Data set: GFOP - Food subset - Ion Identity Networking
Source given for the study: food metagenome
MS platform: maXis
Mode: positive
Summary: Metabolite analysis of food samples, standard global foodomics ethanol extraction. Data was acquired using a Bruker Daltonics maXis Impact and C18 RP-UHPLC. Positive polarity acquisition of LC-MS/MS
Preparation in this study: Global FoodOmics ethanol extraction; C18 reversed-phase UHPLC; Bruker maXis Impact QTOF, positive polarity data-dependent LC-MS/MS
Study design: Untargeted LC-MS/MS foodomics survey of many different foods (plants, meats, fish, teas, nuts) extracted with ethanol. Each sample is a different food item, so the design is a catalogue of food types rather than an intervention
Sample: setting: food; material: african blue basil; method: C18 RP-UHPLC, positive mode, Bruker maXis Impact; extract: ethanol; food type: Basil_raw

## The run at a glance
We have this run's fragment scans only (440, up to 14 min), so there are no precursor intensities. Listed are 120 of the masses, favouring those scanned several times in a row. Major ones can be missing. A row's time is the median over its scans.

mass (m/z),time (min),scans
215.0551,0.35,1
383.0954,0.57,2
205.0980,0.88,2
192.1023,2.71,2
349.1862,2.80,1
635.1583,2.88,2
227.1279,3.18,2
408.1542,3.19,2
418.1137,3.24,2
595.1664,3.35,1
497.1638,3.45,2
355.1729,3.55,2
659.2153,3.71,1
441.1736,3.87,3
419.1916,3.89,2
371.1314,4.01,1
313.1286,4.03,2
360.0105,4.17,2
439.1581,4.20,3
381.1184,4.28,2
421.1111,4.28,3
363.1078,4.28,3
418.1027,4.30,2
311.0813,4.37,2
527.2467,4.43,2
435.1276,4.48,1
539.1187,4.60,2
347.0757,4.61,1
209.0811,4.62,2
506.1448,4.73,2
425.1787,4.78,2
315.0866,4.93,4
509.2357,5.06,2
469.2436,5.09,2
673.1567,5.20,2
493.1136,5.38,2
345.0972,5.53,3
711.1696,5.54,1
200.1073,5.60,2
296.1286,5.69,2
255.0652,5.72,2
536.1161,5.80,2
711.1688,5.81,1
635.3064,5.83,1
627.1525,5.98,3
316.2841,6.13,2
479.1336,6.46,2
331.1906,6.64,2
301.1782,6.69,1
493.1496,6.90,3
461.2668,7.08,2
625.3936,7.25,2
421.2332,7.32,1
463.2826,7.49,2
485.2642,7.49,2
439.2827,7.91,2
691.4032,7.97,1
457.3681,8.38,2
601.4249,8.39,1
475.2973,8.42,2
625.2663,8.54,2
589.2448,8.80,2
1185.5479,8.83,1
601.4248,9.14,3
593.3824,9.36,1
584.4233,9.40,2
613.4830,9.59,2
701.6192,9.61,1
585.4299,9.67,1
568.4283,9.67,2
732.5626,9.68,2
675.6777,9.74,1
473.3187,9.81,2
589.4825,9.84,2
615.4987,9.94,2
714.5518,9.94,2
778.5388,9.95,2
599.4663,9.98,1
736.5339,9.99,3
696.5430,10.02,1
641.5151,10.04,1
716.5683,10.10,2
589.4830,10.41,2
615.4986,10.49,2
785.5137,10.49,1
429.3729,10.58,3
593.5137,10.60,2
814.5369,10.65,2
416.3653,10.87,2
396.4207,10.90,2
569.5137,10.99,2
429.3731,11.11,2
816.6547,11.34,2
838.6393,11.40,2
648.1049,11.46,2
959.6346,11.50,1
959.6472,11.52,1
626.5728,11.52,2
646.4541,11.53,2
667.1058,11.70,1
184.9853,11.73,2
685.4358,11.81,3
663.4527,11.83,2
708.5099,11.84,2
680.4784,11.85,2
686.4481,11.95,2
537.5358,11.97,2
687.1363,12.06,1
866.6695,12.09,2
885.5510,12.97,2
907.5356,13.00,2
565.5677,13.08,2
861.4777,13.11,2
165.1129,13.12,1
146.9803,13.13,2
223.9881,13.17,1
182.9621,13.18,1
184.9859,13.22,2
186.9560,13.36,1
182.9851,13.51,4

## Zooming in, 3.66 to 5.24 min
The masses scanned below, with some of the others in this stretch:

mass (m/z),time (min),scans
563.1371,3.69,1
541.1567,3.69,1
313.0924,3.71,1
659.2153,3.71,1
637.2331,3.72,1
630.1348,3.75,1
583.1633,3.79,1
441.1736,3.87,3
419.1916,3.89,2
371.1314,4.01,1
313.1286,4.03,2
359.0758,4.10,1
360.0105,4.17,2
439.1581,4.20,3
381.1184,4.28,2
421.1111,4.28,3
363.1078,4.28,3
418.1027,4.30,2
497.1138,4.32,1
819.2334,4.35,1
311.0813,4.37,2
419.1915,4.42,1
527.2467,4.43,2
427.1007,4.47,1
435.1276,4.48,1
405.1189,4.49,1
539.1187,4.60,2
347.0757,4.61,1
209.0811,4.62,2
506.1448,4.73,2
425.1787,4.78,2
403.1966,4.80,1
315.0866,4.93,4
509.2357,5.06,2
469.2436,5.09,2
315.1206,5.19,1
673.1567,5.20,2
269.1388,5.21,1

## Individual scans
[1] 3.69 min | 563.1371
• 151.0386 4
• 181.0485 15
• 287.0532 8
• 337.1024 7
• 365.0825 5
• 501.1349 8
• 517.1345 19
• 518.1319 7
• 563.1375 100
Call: Ion formula C24H28NaO14+; adduct and structure open. This ion alone may not settle the call. Confidence 0.90.
Fragment ions: 151.0386: C8H7O3+; 181.0485: C7H10NaO4+; 287.0532: C13H12NaO6+; 517.1345: C23H26NaO12+; 563.1375: precursor

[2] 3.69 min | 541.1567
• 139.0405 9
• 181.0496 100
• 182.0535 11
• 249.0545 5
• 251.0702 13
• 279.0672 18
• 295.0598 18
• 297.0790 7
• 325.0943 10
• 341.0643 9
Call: Ion formula C24H29O14+; adduct and structure open. Confidence 0.92.
Fragment ions: 181.0496: C9H9O4+; 249.0545: C16H9O3+; 251.0702: C16H11O3+; 295.0598: C17H11O5+
Candidates for C24H28O14 [M+H]+, with the chance of each: COc1cc(C(=O)OCC2OC(OC(=O)c3cc(OC)c(O)c(OC)c3)C(O)C(O)C2O)cc(OC)c1O (16%); COc1cc(C(=O)OCC2OC(Oc3c(OC)cc(C(=O)O)cc3OC)C(O)C(O)C2O)cc(OC)c1O (14%); other (70%)

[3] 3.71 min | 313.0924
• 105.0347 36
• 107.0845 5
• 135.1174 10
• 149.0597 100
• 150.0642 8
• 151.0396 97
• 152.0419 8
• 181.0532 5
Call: Ion C14H17O8+, likely [M+H]+ of C14H16O8; structure open. Confidence 0.70.
Fragment ions: 105.0347: C7H5O+; 135.1174: C10H15+; 149.0597: C9H9O2+; 151.0396: C8H7O3+

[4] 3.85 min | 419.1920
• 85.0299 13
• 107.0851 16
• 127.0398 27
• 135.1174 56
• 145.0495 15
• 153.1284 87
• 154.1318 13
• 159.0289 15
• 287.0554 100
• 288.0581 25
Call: Ion C19H31O10+, likely [M+H]+ of C19H30O10; structure open. Confidence 0.71.
Fragment ions: 107.0851: C8H11+; 127.0398: C6H7O3+; 135.1174: C10H15+; 145.0495: C6H9O4+; 153.1284: C10H17O+; 159.0289: C6H7O5+
Candidates for C19H30O10 [M+H]+, with the chance of each: CC(C)C1=CC(OC2OC(COC(=O)CC(=O)O)C(O)C(O)C2O)C(C)(O)CC1 (6%); CC(C)C1=C(OC2OC(COC(=O)CC(=O)O)C(O)C(O)C2O)CC(C)(O)CC1 (5%); other (89%)

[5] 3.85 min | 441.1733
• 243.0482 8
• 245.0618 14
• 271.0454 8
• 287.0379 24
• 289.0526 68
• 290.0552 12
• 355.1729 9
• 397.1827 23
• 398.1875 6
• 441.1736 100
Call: Comes out with scan 4, and together they fit one molecule, C19H30O10, as [M+H]+ there and [M+Na]+ here. The ion is then C19H30NaO10+.
Fragment ions: 243.0482: C8H12NaO7+; 271.0454: C11H11O8+; 287.0379: C9H12NaO9+; 289.0526: C9H14NaO9+; 355.1729: C16H28NaO7+; 397.1827: C18H30NaO8+; 441.1736: precursor
Candidates for C19H30O10 [M+Na]+, with the chance of each: CC(C)C1=CC(OC2OC(COC(=O)CC(=O)O)C(O)C(O)C2O)C(C)(O)CC1 (17%); C=CC(C)(O)CCC=C(C)COC1OC(COC(=O)CC(=O)O)C(O)C(O)C1O (in silico) (5%); other (78%)

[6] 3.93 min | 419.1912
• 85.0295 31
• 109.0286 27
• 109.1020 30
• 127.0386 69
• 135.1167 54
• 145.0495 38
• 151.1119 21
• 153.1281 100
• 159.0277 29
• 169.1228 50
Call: Ion C19H31O10+, likely [M+H]+ of C19H30O10; structure open. Confidence 0.82.
Fragment ions: 85.0295: C4H5O2+; 109.0286: C6H5O2+; 109.1020: C8H13+; 127.0386: C6H7O3+; 135.1167: C10H15+; 145.0495: C6H9O4+; 151.1119: C10H15O+; 153.1281: C10H17O+; 169.1228: C10H17O2+
Candidates for C19H30O10 [M+H]+, with the chance of each: CC(C)C1=CC(OC2OC(COC(=O)CC(=O)O)C(O)C(O)C2O)C(C)(O)CC1 (27%); CC(C)C1=C(OC2OC(COC(=O)CC(=O)O)C(O)C(O)C2O)CC(C)(O)CC1 (5%); other (68%)

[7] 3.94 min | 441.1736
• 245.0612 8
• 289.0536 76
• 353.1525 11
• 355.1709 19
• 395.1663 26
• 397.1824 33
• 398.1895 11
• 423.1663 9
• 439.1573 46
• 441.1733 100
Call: Appears at about the same time as scan 4, and the two masses fit one molecule, C19H30O10, as [M+H]+ there and [M+Na]+ here. That would make the ion C19H30NaO10+.

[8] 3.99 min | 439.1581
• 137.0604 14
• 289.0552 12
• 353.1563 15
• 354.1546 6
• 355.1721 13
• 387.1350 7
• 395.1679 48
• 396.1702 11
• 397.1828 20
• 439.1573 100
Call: Ion C19H28NaO10+, likely [M+Na]+ of C19H28O10; structure open. Confidence 0.74.
Fragment ions: 137.0604: C8H9O2+; 289.0552: C11H13O9+; 355.1721: C16H28NaO7+; 395.1679: C18H28NaO8+; 439.1573: precursor

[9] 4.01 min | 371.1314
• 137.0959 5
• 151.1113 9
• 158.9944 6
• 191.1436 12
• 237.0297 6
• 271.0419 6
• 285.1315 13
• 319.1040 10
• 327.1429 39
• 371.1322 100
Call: Ion C15H24NaO9+, likely [M+Na]+ of C15H24O9; structure open. Confidence 0.90.
Fragment ions: 137.0959: C9H13O+; 151.1113: C10H15O+; 191.1436: C13H19O+; 271.0419: C9H12NaO8+; 285.1315: C12H22NaO6+; 319.1040: C13H19O9+; 327.1429: C14H24NaO7+; 371.1322: precursor
Candidates for C15H24O9 [M+Na]+, with the chance of each: CCC=CCCOC1OC(COC(=O)CC(=O)O)C(O)C(O)C1O (43%); other (57%)

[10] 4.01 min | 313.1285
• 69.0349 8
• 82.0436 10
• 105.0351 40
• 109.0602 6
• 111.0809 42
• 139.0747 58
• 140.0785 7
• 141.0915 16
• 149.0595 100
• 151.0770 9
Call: By mass alone: 141.0915 C8H13O2+, 111.0809 C7H11O+.

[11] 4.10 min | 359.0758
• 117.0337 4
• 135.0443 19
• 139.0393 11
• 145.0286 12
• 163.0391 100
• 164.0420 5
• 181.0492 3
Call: Ion C18H15O8+, likely [M+H]+ of C18H14O8; structure open. Confidence 0.73.
Fragment ions: 135.0443: C8H7O2+; 139.0393: C7H7O3+; 145.0286: C9H5O2+; 163.0391: C9H7O3+

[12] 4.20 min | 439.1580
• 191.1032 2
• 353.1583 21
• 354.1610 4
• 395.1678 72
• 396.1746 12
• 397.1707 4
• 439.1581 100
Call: Ion C19H28NaO10+, likely [M+Na]+ of C19H28O10; structure open. Confidence 0.96.
Fragment ions: 353.1583: C16H26NaO7+; 395.1678: C18H28NaO8+; 439.1581: precursor

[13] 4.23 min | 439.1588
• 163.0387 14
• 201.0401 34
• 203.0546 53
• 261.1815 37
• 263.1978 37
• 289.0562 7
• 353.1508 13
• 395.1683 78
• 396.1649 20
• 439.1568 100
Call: Ion C19H28NaO10+, likely [M+Na]+ of C19H28O10; structure open. This scan alone may not settle the call. Confidence 0.89.
Fragment ions: 163.0387: C9H7O3+; 201.0401: C8H9O6+; 203.0546: C8H11O6+; 289.0562: C11H13O9+; 395.1683: C18H28NaO8+; 439.1568: precursor

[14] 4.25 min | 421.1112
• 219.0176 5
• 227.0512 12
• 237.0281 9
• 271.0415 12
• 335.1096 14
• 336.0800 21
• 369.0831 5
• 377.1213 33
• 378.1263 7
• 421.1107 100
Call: Ion C18H22NaO10+, likely [M+Na]+ of C18H22O10; structure open.

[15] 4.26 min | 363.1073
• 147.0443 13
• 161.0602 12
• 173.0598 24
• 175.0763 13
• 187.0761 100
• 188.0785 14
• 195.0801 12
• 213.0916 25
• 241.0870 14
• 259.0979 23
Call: Ion C18H19O8+, likely [M+H]+ of C18H18O8; structure open. Confidence 0.92.
Fragment ions: 147.0443: C9H7O2+; 161.0602: C10H9O2+; 173.0598: C11H9O2+; 175.0763: C11H11O2+; 187.0761: C12H11O2+; 195.0801: C14H11O+; 213.0916: C14H13O2+; 241.0870: C15H13O3+; 259.0979: C15H15O4+

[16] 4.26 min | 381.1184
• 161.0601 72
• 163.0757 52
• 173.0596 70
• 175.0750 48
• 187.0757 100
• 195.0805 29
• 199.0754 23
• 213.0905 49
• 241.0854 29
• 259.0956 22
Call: Ion C18H21O9+, likely [M+H]+ of C18H20O9; structure open. Confidence 0.77.
Fragment ions: 161.0601: C10H9O2+; 163.0757: C10H11O2+; 173.0596: C11H9O2+; 175.0750: C11H11O2+; 187.0757: C12H11O2+; 195.0805: C14H11O+; 199.0754: C13H11O2+; 241.0854: C15H13O3+

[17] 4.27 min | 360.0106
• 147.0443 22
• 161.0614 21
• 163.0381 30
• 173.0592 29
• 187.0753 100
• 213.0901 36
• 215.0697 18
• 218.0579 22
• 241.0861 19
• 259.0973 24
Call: No annotation.

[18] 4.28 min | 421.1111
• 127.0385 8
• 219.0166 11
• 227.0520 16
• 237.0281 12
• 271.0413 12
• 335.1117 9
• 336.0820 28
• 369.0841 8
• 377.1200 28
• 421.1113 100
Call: Losses from the precursor: C3H2O3 to 335.1117.

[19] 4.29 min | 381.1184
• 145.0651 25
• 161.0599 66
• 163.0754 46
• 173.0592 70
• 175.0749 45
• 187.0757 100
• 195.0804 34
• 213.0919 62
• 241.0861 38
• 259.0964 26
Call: Ion C18H21O9+, likely [M+H]+ of C18H20O9; structure open. Confidence 0.77.
Fragment ions: 145.0651: C10H9O+; 161.0599: C10H9O2+; 163.0754: C10H11O2+; 173.0592: C11H9O2+; 175.0749: C11H11O2+; 187.0757: C12H11O2+; 195.0804: C14H11O+; 213.0919: C14H13O2+; 241.0861: C15H13O3+; 259.0964: C15H15O4+

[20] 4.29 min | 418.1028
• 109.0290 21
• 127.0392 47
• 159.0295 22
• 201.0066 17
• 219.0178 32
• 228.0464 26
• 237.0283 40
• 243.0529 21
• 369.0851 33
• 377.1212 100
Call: By mass alone: 127.0392 C6H7O3+, 109.0290 C6H5O2+.

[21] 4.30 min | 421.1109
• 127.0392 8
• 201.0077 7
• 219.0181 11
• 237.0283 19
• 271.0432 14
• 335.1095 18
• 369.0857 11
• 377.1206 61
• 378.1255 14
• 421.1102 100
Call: Ion C18H22NaO10+, likely [M+Na]+ of C18H22O10; structure open. Confidence 0.95.
Fragment ions: 127.0392: C6H7O3+; 271.0432: C9H12NaO8+; 335.1095: C15H20NaO7+; 377.1206: C17H22NaO8+; 421.1102: precursor

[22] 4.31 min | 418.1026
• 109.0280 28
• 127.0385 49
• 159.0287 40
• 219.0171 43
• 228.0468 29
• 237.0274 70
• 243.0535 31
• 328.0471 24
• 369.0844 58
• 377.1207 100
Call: Unknown.

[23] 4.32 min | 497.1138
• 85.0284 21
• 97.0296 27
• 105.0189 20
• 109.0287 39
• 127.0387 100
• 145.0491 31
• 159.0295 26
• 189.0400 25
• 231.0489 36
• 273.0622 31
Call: Ion formula probably C18H25O16+. Confidence 0.90.
Fragment ions: 85.0284: C4H5O2+; 97.0296: C5H5O2+; 105.0189: C3H5O4+; 109.0287: C6H5O2+; 127.0387: C6H7O3+; 145.0491: C6H9O4+; 159.0295: C6H7O5+; 189.0400: C7H9O6+; 273.0622: C11H13O8+

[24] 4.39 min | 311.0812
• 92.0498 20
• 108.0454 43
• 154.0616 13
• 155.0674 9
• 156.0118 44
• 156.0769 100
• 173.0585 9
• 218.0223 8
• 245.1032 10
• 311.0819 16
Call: [M+H]+ of C12H14N4O4S, probably Sulfadimethoxine, COc1cc(NS(=O)(=O)c2ccc(N)cc2)nc(OC)n1. Confidence 0.79.
Fragment ions: 92.0498: C6H6N+ from *c1ccc(N)cc1; 108.0454: C6H6NO+; 154.0616: C6H8N3O2+ from *Nc1cc(OC)nc(OC)n1; 156.0118: C6H6NO2S+ from *S(=O)(=O)c1ccc(N)cc1; 156.0769: C6H10N3O2+ from *Nc1cc(OC)nc(OC)n1; 245.1032: C12H13N4O2+; 311.0819: precursor
Candidates for C12H14N4O4S [M+H]+, with the chance of each: Sulfadimethoxine, COc1cc(NS(=O)(=O)c2ccc(N)cc2)nc(OC)n1 (79%); sulphamoprine, COc1cc(OC)nc(NS(=O)(=O)c2ccc(N)cc2)n1 (9%); Sulfadoxine, COc1ncnc(NS(=O)(=O)c2ccc(N)cc2)c1OC (5%); other (7%)

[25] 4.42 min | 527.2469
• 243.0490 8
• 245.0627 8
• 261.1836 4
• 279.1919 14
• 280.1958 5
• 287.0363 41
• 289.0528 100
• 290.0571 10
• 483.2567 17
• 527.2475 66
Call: Ion C24H40NaO11+, likely [M+Na]+ of C24H40O11; structure open. Confidence 0.86.
Fragment ions: 243.0490: C8H12NaO7+; 261.1836: C15H26NaO2+; 289.0528: C9H14NaO9+; 483.2567: C23H40NaO9+; 527.2475: precursor

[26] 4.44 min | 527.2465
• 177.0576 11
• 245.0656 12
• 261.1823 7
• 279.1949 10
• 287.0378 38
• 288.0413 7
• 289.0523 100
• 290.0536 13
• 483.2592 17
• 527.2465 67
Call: Ion C24H40NaO11+, likely [M+Na]+ of C24H40O11; structure open.

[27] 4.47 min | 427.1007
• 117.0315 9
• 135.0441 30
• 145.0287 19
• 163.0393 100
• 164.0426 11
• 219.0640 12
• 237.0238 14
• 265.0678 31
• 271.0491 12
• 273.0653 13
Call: Ion formula probably C20H20NaO9+. Confidence 0.82.
Fragment ions: 117.0315: C6H6NaO+; 135.0441: C8H7O2+; 145.0287: C9H5O2+; 163.0393: C9H7O3+; 219.0640: C10H12NaO4+; 237.0238: C7H9O9+; 265.0678: C11H14NaO6+

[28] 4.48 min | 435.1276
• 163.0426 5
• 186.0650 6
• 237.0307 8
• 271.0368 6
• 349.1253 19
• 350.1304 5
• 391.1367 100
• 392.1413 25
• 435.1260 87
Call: Ion C19H24NaO10+, likely [M+Na]+ of C19H24O10; structure open. Confidence 0.94.
Fragment ions: 349.1253: C16H22NaO7+; 391.1367: C18H24NaO8+; 435.1260: precursor
Candidates for C19H24O10 [M+Na]+, with the chance of each: C=CCc1ccc(OC2OC(COC(=O)CC(=O)O)C(O)C(O)C2O)c(OC)c1 (45%); other (55%)

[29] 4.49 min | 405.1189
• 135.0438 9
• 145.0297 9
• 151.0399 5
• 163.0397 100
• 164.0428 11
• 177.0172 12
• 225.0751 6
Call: Ion formula probably C20H21O9+. Confidence 0.69.
Fragment ions: 135.0438: C8H7O2+; 145.0297: C9H5O2+; 151.0399: C8H7O3+; 163.0397: C9H7O3+

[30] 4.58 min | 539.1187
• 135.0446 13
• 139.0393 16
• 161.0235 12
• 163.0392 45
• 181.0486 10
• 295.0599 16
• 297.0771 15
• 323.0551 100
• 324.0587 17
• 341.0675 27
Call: Ion C27H23O12+, likely [M+H]+ of C27H22O12; structure open. Confidence 0.97.
Fragment ions: 135.0446: C8H7O2+; 139.0393: C7H7O3+; 161.0235: C9H5O3+; 163.0392: C9H7O3+; 295.0599: C17H11O5+; 297.0771: C17H13O5+; 323.0551: C18H11O6+; 341.0675: C18H13O7+
Candidates for C27H22O12 [M+H]+, with the chance of each: Clinopodic acid C, O=C(C=Cc1ccc2c(c1)OC(C(=O)O)C(c1ccc(O)c(O)c1)O2)OC(Cc1ccc(O)c(O)c1)C(=O)O (26%); O=C(C=Cc1ccc2c(c1)OC(c1ccc(O)c(O)c1)C(C(=O)O)O2)OC(Cc1ccc(O)c(O)c1)C(=O)O (5%); O=C(C=Cc1ccc(OC(=Cc2ccc(O)c(O)c2)C(=O)O)c(O)c1)OC(Cc1ccc(O)cc1O)C(=O)O (4%); O=C(O)C=Cc1ccc(O)c2c1C(C(=O)OC(Cc1ccc(O)c(O)c1)C(=O)O)C(c1ccc(O)c(O)c1)O2 (4%); other (61%)

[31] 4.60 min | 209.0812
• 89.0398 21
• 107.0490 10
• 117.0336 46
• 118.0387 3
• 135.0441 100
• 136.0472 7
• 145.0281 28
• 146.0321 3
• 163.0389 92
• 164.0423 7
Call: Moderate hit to Ethyl caffeate, CCOC(=O)C=Cc1ccc(O)c(O)c1; C11H12O4 as [M+H]+. The formula is firmer than the structure. Belongs to Phenylpropanoids and polyketides / Cinnamic acids and derivatives.
Fragment ions: 89.0398: C7H5+; 107.0490: C7H7O+; 117.0336: C8H5O+; 135.0441: C8H7O2+; 145.0281: C9H5O2+; 163.0389: C9H7O3+

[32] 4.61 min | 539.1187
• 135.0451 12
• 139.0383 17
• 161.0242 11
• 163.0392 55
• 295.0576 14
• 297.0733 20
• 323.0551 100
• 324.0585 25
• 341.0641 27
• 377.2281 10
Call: Ion C27H23O12+, likely [M+H]+ of C27H22O12; structure open. Confidence 0.96.
Fragment ions: 135.0451: C8H7O2+; 139.0383: C7H7O3+; 161.0242: C9H5O3+; 163.0392: C9H7O3+; 323.0551: C18H11O6+
Candidates for C27H22O12 [M+H]+, with the chance of each: Clinopodic acid C, O=C(C=Cc1ccc2c(c1)OC(C(=O)O)C(c1ccc(O)c(O)c1)O2)OC(Cc1ccc(O)c(O)c1)C(=O)O (26%); O=C(C=Cc1ccc2c(c1)OC(c1ccc(O)c(O)c1)C(C(=O)O)O2)OC(Cc1ccc(O)c(O)c1)C(=O)O (5%); O=C(C=Cc1ccc(OC(=Cc2ccc(O)c(O)c2)C(=O)O)c(O)c1)OC(Cc1ccc(O)cc1O)C(=O)O (4%); O=C(O)C=Cc1ccc(O)c2c1C(C(=O)OC(Cc1ccc(O)c(O)c1)C(=O)O)C(c1ccc(O)c(O)c1)O2 (4%); other (61%)

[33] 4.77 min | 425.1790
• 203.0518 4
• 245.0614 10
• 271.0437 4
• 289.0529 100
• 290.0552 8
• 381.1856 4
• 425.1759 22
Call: Ion C19H30NaO9+, likely [M+Na]+ of C19H30O9; structure open. This scan alone may not settle the call. Confidence 0.72.
Fragment ions: 271.0437: C9H12NaO8+; 289.0529: C9H14NaO9+; 425.1759: precursor
Candidates for C19H30O9 [M+Na]+, with the chance of each: C=CC(C)(CCC=C(C)C)OC1OC(COC(=O)CC(=O)O)C(O)C(O)C1O (15%); CC(C)=CCCC(C)=CCOC1OC(COC(=O)CC(=O)O)C(O)C(O)C1O (15%); other (70%)

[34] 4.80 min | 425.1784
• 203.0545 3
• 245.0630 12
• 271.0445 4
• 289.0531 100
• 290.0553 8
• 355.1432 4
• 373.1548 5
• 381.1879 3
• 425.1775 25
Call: Ion C19H30NaO9+, likely [M+Na]+ of C19H30O9; structure open. This scan alone may not settle the call. Confidence 0.75.
Fragment ions: 245.0630: C8H14NaO7+; 271.0445: C11H11O8+; 289.0531: C9H14NaO9+; 425.1775: precursor
Candidates for C19H30O9 [M+Na]+, with the chance of each: C=CC(C)(CCC=C(C)C)OC1OC(COC(=O)CC(=O)O)C(O)C(O)C1O (15%); CC(C)=CCCC(C)=CCOC1OC(COC(=O)CC(=O)O)C(O)C(O)C1O (15%); other (70%)

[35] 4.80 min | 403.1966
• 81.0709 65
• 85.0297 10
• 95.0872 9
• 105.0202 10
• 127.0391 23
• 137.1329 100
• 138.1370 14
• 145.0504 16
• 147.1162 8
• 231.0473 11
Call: Comes out with scan 33, and the two masses fit one molecule, C19H30O9, as [M+Na]+ there and [M+H]+ here. That would make the ion C19H31O9+.
Fragment ions: 81.0709: C6H9+; 127.0391: C6H7O3+; 137.1329: C10H17+; 145.0504: C6H9O4+

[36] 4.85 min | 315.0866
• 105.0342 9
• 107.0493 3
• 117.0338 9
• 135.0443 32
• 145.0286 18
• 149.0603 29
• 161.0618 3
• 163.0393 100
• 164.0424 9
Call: Ion C17H15O6+, likely [M+H]+ of C17H14O6; structure open. Confidence 0.82.
Fragment ions: 105.0342: C7H5O+; 117.0338: C8H5O+; 135.0443: C8H7O2+; 145.0286: C9H5O2+; 149.0603: C9H9O2+; 163.0393: C9H7O3+
Candidates for C17H14O6 [M+H]+, with the chance of each: 3,4-Dihydroxycinnamoyl-(Z)-2-(3,4-dihydroxyphenyl)ethenol, O=C(C=Cc1ccc(O)c(O)c1)OC=Cc1ccc(O)c(O)c1 (27%); O=C(C=Cc1ccc(O)c(O)c1)Cc1ccc(O)cc1C(=O)O (6%); O=C(C=Cc1ccc(O)c(O)c1)OC=Cc1cc(O)cc(O)c1 (4%); other (63%)

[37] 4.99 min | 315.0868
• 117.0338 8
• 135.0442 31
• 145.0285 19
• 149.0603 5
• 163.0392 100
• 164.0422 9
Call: Ion C17H15O6+, likely [M+H]+ of C17H14O6; structure open. Confidence 0.82.
Fragment ions: 117.0338: C8H5O+; 135.0442: C8H7O2+; 145.0285: C9H5O2+; 149.0603: C9H9O2+; 163.0392: C9H7O3+
Candidates for C17H14O6 [M+H]+, with the chance of each: 3,4-Dihydroxycinnamoyl-(Z)-2-(3,4-dihydroxyphenyl)ethenol, O=C(C=Cc1ccc(O)c(O)c1)OC=Cc1ccc(O)c(O)c1 (27%); O=C(C=Cc1ccc(O)c(O)c1)Cc1ccc(O)cc1C(=O)O (6%); O=C(C=Cc1ccc(O)c(O)c1)OC=Cc1cc(O)cc(O)c1 (4%); other (63%)

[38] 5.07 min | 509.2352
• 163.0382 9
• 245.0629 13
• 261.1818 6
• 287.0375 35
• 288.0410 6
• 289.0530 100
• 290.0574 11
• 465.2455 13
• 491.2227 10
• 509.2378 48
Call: Ion C24H38NaO10+, likely [M+Na]+ of C24H38O10; structure open. Confidence 0.96.
Fragment ions: 245.0629: C8H14NaO7+; 287.0375: C9H12NaO9+; 289.0530: C9H14NaO9+; 465.2455: C23H38NaO8+; 509.2378: precursor

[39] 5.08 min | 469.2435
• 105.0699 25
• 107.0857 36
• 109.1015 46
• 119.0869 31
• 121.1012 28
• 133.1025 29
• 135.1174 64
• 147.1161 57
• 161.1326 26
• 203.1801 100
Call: Ion formula C24H37O9+; adduct and structure open. This scan alone may not settle the call. Confidence 0.96.
Fragment ions: 105.0699: C8H9+; 107.0857: C8H11+; 109.1015: C8H13+; 121.1012: C9H13+; 133.1025: C10H13+; 135.1174: C10H15+; 161.1326: C12H17+; 203.1801: C15H23+

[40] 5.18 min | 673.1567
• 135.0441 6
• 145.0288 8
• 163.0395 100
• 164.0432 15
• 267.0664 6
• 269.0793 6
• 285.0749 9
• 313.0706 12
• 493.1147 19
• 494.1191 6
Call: Ion C35H29O14+, likely [M+H]+ of C35H28O14; structure open. Confidence 0.92.
Fragment ions: 135.0441: C8H7O2+; 145.0288: C9H5O2+; 163.0395: C9H7O3+; 267.0664: C16H11O4+; 313.0706: C17H13O6+; 493.1147: C26H21O10+
Candidates for C35H28O14 [M+H]+, with the chance of each: O=C(C=Cc1ccc(O)c(O)c1)OC(Cc1ccc(O)c2c1C(C(=O)OC=Cc1ccc(O)c(O)c1)C(c1ccc(O)c(O)c1)O2)C(=O)O (in silico) (11%); other (89%)

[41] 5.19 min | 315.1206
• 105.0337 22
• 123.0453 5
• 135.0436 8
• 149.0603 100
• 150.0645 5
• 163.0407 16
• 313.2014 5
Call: Ion formula probably C16H20NaO5+. This ion alone may not settle the call. Confidence 0.71.
Fragment ions: 105.0337: C7H5O+; 123.0453: C7H7O2+; 135.0436: C8H7O2+; 149.0603: C9H9O2+

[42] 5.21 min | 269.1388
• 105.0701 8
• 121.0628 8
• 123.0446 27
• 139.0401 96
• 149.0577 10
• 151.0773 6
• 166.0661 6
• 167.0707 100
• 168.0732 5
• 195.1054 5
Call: Ion formula probably C14H21O5+. Confidence 0.62.
Fragment ions: 105.0701: C8H9+; 123.0446: C7H7O2+; 139.0401: C7H7O3+; 167.0707: C9H11O3+

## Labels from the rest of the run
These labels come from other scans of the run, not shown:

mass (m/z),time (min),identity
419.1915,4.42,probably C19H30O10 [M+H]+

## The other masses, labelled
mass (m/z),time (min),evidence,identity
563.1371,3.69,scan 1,probably C24H28NaO14+
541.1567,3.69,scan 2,C24H29O14+
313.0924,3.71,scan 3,probably C14H16O8 [M+H]+
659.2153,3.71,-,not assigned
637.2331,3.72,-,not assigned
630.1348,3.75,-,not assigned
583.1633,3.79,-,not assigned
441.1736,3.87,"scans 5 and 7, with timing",probably [M+Na]+ of the molecule that gives 419.1916 (C19H30O10)
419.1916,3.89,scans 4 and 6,probably C19H30O10 [M+H]+
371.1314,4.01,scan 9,probably C15H24O9 [M+Na]+
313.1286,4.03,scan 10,not assigned
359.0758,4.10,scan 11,probably C18H14O8 [M+H]+
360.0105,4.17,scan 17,not assigned
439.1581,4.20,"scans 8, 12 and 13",probably C19H28O10 [M+Na]+
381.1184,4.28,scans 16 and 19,probably C18H20O9 [M+H]+
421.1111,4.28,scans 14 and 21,probably C18H22O10 [M+Na]+
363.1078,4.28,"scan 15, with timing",probably [M+H-H2O]+ of the molecule that gives 381.1184 (C18H20O9)
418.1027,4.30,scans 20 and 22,not assigned
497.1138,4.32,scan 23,tentatively C18H25O16+
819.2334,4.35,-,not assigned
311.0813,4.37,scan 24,"likely Sulfadimethoxine, C12H14N4O4S [M+H]+, often an added standard"
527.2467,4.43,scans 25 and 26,probably C24H40O11 [M+Na]+
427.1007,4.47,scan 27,tentatively C20H20NaO9+
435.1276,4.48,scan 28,probably C19H24O10 [M+Na]+
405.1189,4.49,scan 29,tentatively C20H21O9+
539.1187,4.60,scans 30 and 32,probably C27H22O12 [M+H]+
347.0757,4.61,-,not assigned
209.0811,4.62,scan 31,"tentatively Ethyl caffeate or an isomer, C11H12O4 [M+H]+"
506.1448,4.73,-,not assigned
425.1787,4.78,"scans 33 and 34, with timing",probably [M+Na]+ of the molecule that gives 403.1966 (C19H30O9)
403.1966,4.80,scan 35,probably C19H30O9 [M+H]+
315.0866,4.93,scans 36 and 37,probably C17H14O6 [M+H]+
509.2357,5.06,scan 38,probably C24H38O10 [M+Na]+
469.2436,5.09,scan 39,probably C24H37O9+
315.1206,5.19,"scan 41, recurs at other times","tentatively C16H20NaO5+ (perhaps background, or a peak's tail)"
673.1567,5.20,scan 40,probably C35H28O14 [M+H]+
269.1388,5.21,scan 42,tentatively C14H21O5+

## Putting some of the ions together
- At 3.89 min, 2 masses probably come from one molecule, C19H30O10: 419.1916 [M+H]+ and 441.1736 [M+Na]+.
- At 4.28 min, 2 masses probably come from one molecule, C18H20O9: 381.1184 [M+H]+ and 363.1078 [M+H-H2O]+.
- At 4.80 min, 2 masses probably come from one molecule, C19H30O9: 403.1966 [M+H]+ and 425.1787 [M+Na]+.